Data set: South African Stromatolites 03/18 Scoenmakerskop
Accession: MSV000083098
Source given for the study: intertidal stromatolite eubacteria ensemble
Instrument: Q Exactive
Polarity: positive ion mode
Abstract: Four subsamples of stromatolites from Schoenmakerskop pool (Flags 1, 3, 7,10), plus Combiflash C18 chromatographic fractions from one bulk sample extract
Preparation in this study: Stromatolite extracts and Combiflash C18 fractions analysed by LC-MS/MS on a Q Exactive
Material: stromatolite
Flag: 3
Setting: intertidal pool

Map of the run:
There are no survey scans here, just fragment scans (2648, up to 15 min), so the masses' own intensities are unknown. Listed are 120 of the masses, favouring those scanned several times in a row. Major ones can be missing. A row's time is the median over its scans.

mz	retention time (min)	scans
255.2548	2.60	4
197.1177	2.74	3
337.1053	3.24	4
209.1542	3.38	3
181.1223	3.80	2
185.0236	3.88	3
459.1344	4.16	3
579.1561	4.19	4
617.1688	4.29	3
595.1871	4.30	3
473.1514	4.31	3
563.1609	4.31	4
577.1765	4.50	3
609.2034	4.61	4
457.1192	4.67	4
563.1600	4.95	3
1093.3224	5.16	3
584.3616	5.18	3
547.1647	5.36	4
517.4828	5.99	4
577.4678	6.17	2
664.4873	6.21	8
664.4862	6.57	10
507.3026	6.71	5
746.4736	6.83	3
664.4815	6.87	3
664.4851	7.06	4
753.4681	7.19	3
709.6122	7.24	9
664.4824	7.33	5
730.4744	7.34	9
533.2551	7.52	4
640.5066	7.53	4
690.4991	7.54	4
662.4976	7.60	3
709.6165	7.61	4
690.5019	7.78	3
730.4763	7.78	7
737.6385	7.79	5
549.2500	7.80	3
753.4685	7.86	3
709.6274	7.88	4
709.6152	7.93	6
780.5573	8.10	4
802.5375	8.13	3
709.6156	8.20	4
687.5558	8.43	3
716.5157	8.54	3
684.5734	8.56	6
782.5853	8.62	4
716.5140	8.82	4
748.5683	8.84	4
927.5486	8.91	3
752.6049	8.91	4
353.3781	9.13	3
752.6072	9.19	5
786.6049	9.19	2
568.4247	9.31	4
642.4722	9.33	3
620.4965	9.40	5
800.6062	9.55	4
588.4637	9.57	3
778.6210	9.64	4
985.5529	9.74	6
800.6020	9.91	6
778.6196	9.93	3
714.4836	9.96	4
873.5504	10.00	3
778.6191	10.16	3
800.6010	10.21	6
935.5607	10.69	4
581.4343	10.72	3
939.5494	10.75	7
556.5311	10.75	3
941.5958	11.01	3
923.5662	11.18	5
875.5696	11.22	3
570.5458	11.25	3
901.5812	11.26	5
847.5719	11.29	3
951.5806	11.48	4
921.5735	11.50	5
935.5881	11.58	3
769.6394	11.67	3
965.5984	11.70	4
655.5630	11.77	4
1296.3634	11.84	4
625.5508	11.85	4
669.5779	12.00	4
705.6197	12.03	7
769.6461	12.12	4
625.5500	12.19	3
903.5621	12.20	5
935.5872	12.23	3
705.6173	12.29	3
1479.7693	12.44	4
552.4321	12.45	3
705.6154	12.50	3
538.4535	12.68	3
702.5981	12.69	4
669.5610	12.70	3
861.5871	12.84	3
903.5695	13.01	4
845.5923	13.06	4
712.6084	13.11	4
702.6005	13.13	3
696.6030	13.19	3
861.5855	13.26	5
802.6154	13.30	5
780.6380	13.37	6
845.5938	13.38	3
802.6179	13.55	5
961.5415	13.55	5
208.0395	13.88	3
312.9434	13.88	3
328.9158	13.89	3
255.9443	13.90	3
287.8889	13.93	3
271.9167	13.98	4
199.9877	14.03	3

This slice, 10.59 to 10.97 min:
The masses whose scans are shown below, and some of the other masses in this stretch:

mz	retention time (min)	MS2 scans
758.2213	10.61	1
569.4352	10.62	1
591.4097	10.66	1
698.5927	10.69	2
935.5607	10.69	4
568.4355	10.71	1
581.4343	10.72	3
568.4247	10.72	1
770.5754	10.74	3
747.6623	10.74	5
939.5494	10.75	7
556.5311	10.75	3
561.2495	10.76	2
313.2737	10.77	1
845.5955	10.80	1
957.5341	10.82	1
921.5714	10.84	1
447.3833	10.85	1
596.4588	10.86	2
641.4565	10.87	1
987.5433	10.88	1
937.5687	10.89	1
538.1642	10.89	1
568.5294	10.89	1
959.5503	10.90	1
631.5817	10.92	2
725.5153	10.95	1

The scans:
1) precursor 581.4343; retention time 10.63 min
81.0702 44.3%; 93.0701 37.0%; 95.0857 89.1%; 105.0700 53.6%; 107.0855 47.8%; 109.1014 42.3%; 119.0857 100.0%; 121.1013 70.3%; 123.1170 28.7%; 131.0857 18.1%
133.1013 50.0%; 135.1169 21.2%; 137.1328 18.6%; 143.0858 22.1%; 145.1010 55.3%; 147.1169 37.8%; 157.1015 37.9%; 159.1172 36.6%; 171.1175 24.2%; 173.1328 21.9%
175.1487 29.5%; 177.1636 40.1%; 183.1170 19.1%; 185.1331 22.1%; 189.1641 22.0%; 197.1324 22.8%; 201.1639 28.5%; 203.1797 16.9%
C41H57O2+; most likely C41H56O2 as [M+H]+. No structure assigned. (p = 0.72).
Annotated peaks: 203.1797 C15H23+; 201.1639 C15H21+; 197.1324 C15H17+; 189.1641 C14H21+; 185.1331 C14H17+; 183.1170 C14H15+; 177.1636 C13H21+; 175.1487 C13H19+; 173.1328 C13H17+; 171.1175 C13H15+; 159.1172 C12H15+; 157.1015 C12H13+; 147.1169 C11H15+; 145.1010 C11H13+; 143.0858 C11H11+; 137.1328 C10H17+; 135.1169 C10H15+; 133.1013 C10H13+; 131.0857 C10H11+; 123.1170 C9H15+; 121.1013 C9H13+; 119.0857 C9H11+; 109.1014 C8H13+; 107.0855 C8H11+; 105.0700 C8H9+; 95.0857 C7H11+; 93.0701 C7H9+; 81.0702 C6H9+

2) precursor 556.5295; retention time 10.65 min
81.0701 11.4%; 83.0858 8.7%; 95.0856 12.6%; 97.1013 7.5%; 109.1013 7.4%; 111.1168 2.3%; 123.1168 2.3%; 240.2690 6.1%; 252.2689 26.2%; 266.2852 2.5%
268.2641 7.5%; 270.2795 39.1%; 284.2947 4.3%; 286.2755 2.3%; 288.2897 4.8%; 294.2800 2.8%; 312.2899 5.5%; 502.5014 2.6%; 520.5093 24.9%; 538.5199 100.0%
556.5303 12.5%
C34H70NO4+; most likely C34H69NO4 as [M+H]+. No structure assigned. (p = 0.99). Class: Sphingolipids.
Annotated peaks: 556.5303 precursor; 538.5199 C34H68NO3+ loss of H2O; 520.5093 C34H66NO2+ loss of 2 H2O; 312.2899 C19H38NO2+; 288.2897 C17H38NO2+; 284.2947 C18H38NO+; 270.2795 C17H36NO+; 268.2641 C17H34NO+; 252.2689 C17H34N+; 240.2690 C16H34N+; 109.1013 C8H13+; 97.1013 C7H13+; 95.0856 C7H11+; 83.0858 C6H11+; 81.0701 C6H9+

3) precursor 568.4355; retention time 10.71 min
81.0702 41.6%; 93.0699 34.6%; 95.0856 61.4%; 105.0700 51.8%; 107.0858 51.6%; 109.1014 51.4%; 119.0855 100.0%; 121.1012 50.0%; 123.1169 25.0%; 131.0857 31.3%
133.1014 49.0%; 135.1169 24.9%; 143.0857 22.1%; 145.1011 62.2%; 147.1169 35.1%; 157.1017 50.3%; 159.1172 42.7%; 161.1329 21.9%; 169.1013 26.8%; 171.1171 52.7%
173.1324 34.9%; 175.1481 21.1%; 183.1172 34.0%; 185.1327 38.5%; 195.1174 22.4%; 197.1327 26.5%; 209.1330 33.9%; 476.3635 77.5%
Ranked ion formulas (unconfirmed): C36H58NO4+ 0.61. If C36H58NO4+: assigned ions: 209.1330 C16H17+, 197.1327 C15H17+, 195.1174 C15H15+, 185.1327 C14H17+, 183.1172 C14H15+, 175.1481 C13H19+, 173.1324 C13H17+, 171.1171 C13H15+, 169.1013 C13H13+, 161.1329 C12H17+, 159.1172 C12H15+, 157.1017 C12H13+, 147.1169 C11H15+, 145.1011 C11H13+, 143.0857 C11H11+, 135.1169 C10H15+, 133.1014 C10H13+, 131.0857 C10H11+, 123.1169 C9H15+, 121.1012 C9H13+, 119.0855 C9H11+, 109.1014 C8H13+, 107.0858 C8H11+, 105.0700 C8H9+, 95.0856 C7H11+, 93.0699 C7H9+, 81.0702 C6H9+.

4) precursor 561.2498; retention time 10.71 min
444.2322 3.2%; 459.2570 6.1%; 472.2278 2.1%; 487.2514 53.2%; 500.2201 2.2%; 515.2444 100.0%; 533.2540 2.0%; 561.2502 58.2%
Ion formula probably C34H33N4O4+. (p = 0.66).
Annotated peaks: 561.2502 precursor; 515.2444 C33H31N4O2+ loss of CH2O2; 487.2514 C32H31N4O+ loss of C2H2O3; 459.2570 C31H31N4+

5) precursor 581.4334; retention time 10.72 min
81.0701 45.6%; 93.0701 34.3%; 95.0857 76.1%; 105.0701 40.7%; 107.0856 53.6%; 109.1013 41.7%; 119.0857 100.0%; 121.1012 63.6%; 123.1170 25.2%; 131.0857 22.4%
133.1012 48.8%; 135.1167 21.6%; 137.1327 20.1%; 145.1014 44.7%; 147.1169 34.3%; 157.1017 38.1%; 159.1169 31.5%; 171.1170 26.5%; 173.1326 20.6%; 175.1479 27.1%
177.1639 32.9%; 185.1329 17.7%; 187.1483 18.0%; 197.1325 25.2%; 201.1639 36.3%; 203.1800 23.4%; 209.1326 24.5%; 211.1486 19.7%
C41H57O2+; most likely C41H56O2 as [M+H]+. No structure assigned. (p = 0.72).
Annotated peaks: 211.1486 C16H19+; 209.1326 C16H17+; 203.1800 C15H23+; 201.1639 C15H21+; 197.1325 C15H17+; 187.1483 C14H19+; 185.1329 C14H17+; 177.1639 C13H21+; 175.1479 C13H19+; 173.1326 C13H17+; 171.1170 C13H15+; 159.1169 C12H15+; 157.1017 C12H13+; 147.1169 C11H15+; 145.1014 C11H13+; 137.1327 C10H17+; 135.1167 C10H15+; 133.1012 C10H13+; 131.0857 C10H11+; 123.1170 C9H15+; 121.1012 C9H13+; 119.0857 C9H11+; 109.1013 C8H13+; 107.0856 C8H11+; 105.0701 C8H9+; 95.0857 C7H11+; 93.0701 C7H9+; 81.0701 C6H9+

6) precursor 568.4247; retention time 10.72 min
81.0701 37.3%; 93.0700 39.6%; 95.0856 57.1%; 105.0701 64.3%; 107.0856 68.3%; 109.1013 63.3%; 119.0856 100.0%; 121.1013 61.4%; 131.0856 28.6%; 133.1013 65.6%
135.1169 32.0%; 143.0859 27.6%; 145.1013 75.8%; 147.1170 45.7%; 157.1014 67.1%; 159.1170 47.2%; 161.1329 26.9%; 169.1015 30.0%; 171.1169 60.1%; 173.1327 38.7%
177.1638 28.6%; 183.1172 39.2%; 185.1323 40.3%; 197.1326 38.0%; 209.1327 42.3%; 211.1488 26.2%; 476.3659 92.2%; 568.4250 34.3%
Ion formula probably C40H55O2+. What was isolated is the M+1 isotope of that ion. (p = 0.60)

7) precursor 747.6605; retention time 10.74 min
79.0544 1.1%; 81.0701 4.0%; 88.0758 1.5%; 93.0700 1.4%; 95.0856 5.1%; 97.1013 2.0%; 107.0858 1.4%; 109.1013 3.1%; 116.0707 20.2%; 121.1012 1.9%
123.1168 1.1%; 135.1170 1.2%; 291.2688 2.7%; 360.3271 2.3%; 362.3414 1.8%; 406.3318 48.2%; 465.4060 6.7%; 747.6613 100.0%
Fragments with one fitting formula: 116.0707 C5H10NO2+, 109.1013 C8H13+, 95.0856 C7H11+, 81.0701 C6H9+. Ranked ion formulas (unconfirmed): C46H87N2O5+ 0.13.

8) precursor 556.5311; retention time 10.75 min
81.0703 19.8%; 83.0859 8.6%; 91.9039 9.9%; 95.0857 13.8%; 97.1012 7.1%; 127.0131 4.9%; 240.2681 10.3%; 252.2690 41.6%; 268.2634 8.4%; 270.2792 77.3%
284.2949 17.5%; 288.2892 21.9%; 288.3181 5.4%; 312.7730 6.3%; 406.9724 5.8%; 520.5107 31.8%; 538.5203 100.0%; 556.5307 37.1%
C34H70NO4+; most likely C34H69NO4 as [M+H]+. No structure assigned. (p = 0.94). Class: Sphingolipids.
Annotated peaks: 556.5307 precursor; 538.5203 C34H68NO3+ loss of H2O; 520.5107 C34H66NO2+ loss of 2 H2O; 288.2892 C17H38NO2+; 284.2949 C18H38NO+; 270.2792 C17H36NO+; 268.2634 C17H34NO+; 252.2690 C17H34N+; 240.2681 C16H34N+; 97.1012 C7H13+; 95.0857 C7H11+; 83.0859 C6H11+; 81.0703 C6H9+

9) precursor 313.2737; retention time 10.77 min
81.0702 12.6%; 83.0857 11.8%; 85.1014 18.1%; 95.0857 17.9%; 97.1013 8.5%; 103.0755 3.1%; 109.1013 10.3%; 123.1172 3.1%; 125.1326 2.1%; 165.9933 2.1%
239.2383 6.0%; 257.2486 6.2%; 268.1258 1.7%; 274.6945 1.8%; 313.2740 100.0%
Likely the lipid MG 16:0 (C19H38O4, [M+H-H2O]+). (p = 0.77).
Annotated peaks: 313.2740 precursor; 257.2486 C16H33O2+ loss of C3H4O; 239.2383 C16H31O+ loss of C3H6O2; 125.1326 C9H17+; 123.1172 C9H15+; 109.1013 C8H13+; 103.0755 C5H11O2+; 97.1013 C7H13+; 95.0857 C7H11+; 85.1014 C6H13+; 83.0857 C6H11+; 81.0702 C6H9+

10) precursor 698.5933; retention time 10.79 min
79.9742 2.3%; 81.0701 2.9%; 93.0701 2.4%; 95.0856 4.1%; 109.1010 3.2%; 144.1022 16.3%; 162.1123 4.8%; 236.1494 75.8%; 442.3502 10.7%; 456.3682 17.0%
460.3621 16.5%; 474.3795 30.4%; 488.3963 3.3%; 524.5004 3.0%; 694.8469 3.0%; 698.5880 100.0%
Level 3: DGTS 31:0 | C41H79NO7 | [M+H]+.
Annotated peaks: 698.5880 precursor; 488.3963 C27H54NO6+; 474.3795 C26H52NO6+; 460.3621 C25H50NO6+; 456.3682 C26H50NO5+; 442.3502 C25H48NO5+; 236.1494 C10H22NO5+; 162.1123 C7H16NO3+; 144.1022 C7H14NO2+; 109.1010 C8H13+; 95.0856 C7H11+

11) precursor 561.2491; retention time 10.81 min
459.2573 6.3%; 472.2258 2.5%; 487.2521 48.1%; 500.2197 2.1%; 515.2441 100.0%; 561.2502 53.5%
Ion formula probably C34H33N4O4+. (p = 0.66).
Annotated peaks: 561.2502 precursor; 515.2441 C33H31N4O2+ loss of CH2O2; 487.2521 C32H31N4O+ loss of C2H2O3; 459.2573 C31H31N4+

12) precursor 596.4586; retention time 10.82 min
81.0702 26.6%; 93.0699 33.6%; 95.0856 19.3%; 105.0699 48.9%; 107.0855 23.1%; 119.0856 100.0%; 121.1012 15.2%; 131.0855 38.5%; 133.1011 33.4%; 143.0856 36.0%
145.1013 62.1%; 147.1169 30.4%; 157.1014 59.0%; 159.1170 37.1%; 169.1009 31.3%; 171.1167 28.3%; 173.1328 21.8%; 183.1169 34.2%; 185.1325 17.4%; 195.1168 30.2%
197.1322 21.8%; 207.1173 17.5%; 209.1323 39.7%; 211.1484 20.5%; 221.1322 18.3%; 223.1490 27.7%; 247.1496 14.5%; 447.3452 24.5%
Fragments with one fitting formula: 173.1328 C13H17+, 171.1167 C13H15+, 169.1009 C13H13+, 159.1170 C12H15+, 157.1014 C12H13+, 147.1169 C11H15+, 145.1013 C11H13+, 143.0856 C11H11+, 133.1011 C10H13+, 131.0855 C10H11+, 121.1012 C9H13+, 119.0856 C9H11+, 107.0855 C8H11+, 105.0699 C8H9+, 95.0856 C7H11+, 93.0699 C7H9+, 81.0702 C6H9+.

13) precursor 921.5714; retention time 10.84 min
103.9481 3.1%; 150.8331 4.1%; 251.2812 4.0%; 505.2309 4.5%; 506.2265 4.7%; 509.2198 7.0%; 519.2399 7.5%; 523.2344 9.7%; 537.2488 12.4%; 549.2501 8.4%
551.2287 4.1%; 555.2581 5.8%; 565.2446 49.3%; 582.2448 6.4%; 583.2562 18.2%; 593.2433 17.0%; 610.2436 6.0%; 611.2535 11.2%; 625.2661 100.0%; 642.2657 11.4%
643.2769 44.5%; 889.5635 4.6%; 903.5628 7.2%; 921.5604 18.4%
Ion formula probably C55H77N4O8+. (p = 0.57).
Annotated peaks: 903.5628 C55H75N4O7+ loss of H2O; 643.2769 C35H39N4O8+; 642.2657 C35H38N4O8+•; 625.2661 C35H37N4O7+; 611.2535 C34H35N4O7+; 610.2436 C36H36NO8+; 593.2433 C34H33N4O6+; 583.2562 C33H35N4O6+; 565.2446 C33H33N4O5+; 551.2287 C32H31N4O5+

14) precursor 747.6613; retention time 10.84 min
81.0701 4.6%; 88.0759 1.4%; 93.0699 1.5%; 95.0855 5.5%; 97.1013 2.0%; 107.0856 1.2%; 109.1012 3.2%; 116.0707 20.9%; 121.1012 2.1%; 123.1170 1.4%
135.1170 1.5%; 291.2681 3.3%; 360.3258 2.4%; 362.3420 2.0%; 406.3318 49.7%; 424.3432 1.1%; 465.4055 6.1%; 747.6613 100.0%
Fragments with one fitting formula: 116.0707 C5H10NO2+, 109.1012 C8H13+, 95.0855 C7H11+, 81.0701 C6H9+. Ranked ion formulas (unconfirmed): C46H87N2O5+ 0.14.

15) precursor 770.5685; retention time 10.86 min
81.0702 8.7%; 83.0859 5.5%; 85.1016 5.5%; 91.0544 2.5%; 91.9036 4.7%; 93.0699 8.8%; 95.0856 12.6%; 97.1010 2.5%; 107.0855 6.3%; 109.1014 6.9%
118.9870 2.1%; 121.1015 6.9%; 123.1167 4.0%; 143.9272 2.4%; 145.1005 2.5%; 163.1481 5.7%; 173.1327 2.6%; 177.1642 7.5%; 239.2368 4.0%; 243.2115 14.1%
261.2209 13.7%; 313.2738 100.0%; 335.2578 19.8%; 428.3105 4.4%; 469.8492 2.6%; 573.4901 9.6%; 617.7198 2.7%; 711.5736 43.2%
C43H81NO8P+; most likely C43H77O8P as [M+NH4]+. No structure assigned. (p = 0.82). Class: Glycerophospholipids.
Annotated peaks: 573.4901 C37H65O4+; 335.2578 C21H35O3+; 313.2738 C19H37O3+; 261.2209 C18H29O+; 243.2115 C18H27+; 239.2368 C16H31O+; 177.1642 C13H21+; 163.1481 C12H19+; 121.1015 C9H13+; 109.1014 C8H13+; 107.0855 C8H11+; 95.0856 C7H11+; 93.0699 C7H9+; 85.1016 C6H13+; 83.0859 C6H11+; 81.0702 C6H9+

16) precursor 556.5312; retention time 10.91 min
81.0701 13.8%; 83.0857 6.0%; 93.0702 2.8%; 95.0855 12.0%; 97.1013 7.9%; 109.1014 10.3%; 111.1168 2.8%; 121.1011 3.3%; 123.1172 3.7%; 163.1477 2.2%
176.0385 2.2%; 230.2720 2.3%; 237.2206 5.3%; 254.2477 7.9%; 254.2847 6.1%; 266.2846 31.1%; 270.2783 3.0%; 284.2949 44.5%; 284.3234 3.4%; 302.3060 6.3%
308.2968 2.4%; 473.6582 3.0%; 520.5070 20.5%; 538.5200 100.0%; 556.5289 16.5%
Likely the lipid Cer 34:0;O3 (C34H69NO4, [M+H]+). (p = 0.71).
Annotated peaks: 556.5289 precursor; 538.5200 C34H68NO3+ loss of H2O; 520.5070 C34H66NO2+ loss of 2 H2O; 302.3060 C18H40NO2+; 284.2949 C18H38NO+; 266.2846 C18H36N+; 254.2847 C17H36N+; 254.2477 C16H32NO+; 237.2206 C16H29O+; 109.1014 C8H13+; 97.1013 C7H13+; 95.0855 C7H11+; 83.0857 C6H11+; 81.0701 C6H9+

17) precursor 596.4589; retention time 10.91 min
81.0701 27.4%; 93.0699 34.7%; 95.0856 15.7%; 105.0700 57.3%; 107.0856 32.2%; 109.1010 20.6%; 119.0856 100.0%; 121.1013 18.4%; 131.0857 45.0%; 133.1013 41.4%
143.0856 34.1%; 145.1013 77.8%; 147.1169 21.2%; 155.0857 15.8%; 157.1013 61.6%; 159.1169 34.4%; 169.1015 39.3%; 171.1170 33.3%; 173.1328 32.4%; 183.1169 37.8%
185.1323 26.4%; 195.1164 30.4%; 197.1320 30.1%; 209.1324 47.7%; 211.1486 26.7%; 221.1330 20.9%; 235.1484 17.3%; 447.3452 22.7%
Fragments with one fitting formula: 173.1328 C13H17+, 171.1170 C13H15+, 169.1015 C13H13+, 159.1169 C12H15+, 157.1013 C12H13+, 155.0857 C12H11+, 147.1169 C11H15+, 145.1013 C11H13+, 143.0856 C11H11+, 133.1013 C10H13+, 131.0857 C10H11+, 121.1013 C9H13+, 119.0856 C9H11+, 109.1010 C8H13+, 107.0856 C8H11+, 105.0700 C8H9+, 95.0856 C7H11+, 93.0699 C7H9+, 81.0701 C6H9+. Ranked ion formulas (unconfirmed): C38H63NO2P+ 0.08.

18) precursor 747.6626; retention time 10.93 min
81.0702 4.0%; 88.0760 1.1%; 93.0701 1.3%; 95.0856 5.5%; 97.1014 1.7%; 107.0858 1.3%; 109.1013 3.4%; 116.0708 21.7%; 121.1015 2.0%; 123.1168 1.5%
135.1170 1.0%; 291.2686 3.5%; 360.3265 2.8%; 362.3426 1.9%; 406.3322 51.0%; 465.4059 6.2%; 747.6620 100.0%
Fragments with one fitting formula: 116.0708 C5H10NO2+, 109.1013 C8H13+, 95.0856 C7H11+, 81.0702 C6H9+. Ranked ion formulas (unconfirmed): C46H87N2O5+ 0.13.

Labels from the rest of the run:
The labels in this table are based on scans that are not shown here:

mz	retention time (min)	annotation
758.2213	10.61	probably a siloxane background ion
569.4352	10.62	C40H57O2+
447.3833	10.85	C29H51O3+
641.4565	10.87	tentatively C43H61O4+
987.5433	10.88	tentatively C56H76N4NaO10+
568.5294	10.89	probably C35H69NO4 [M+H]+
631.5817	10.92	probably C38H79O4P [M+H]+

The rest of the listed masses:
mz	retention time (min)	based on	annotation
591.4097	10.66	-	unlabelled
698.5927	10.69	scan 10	DGTS 31:0, C41H79NO7 [M+H]+
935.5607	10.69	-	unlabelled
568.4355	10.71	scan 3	unlabelled
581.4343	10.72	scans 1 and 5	probably C41H56O2 [M+H]+
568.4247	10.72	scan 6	perhaps an isotope peak of C40H55O2+
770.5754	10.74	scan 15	probably C43H77O8P [M+NH4]+
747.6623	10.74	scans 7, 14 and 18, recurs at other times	unlabelled (perhaps background, or a peak's tail)
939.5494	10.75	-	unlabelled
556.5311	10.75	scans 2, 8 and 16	likely Cer 34:0;O3, C34H69NO4 [M+H]+
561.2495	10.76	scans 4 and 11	tentatively C34H33N4O4+
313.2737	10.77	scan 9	likely MG 16:0, C19H38O4 [M+H-H2O]+
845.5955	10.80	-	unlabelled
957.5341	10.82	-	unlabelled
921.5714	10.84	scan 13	tentatively C55H77N4O8+
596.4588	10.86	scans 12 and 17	unlabelled
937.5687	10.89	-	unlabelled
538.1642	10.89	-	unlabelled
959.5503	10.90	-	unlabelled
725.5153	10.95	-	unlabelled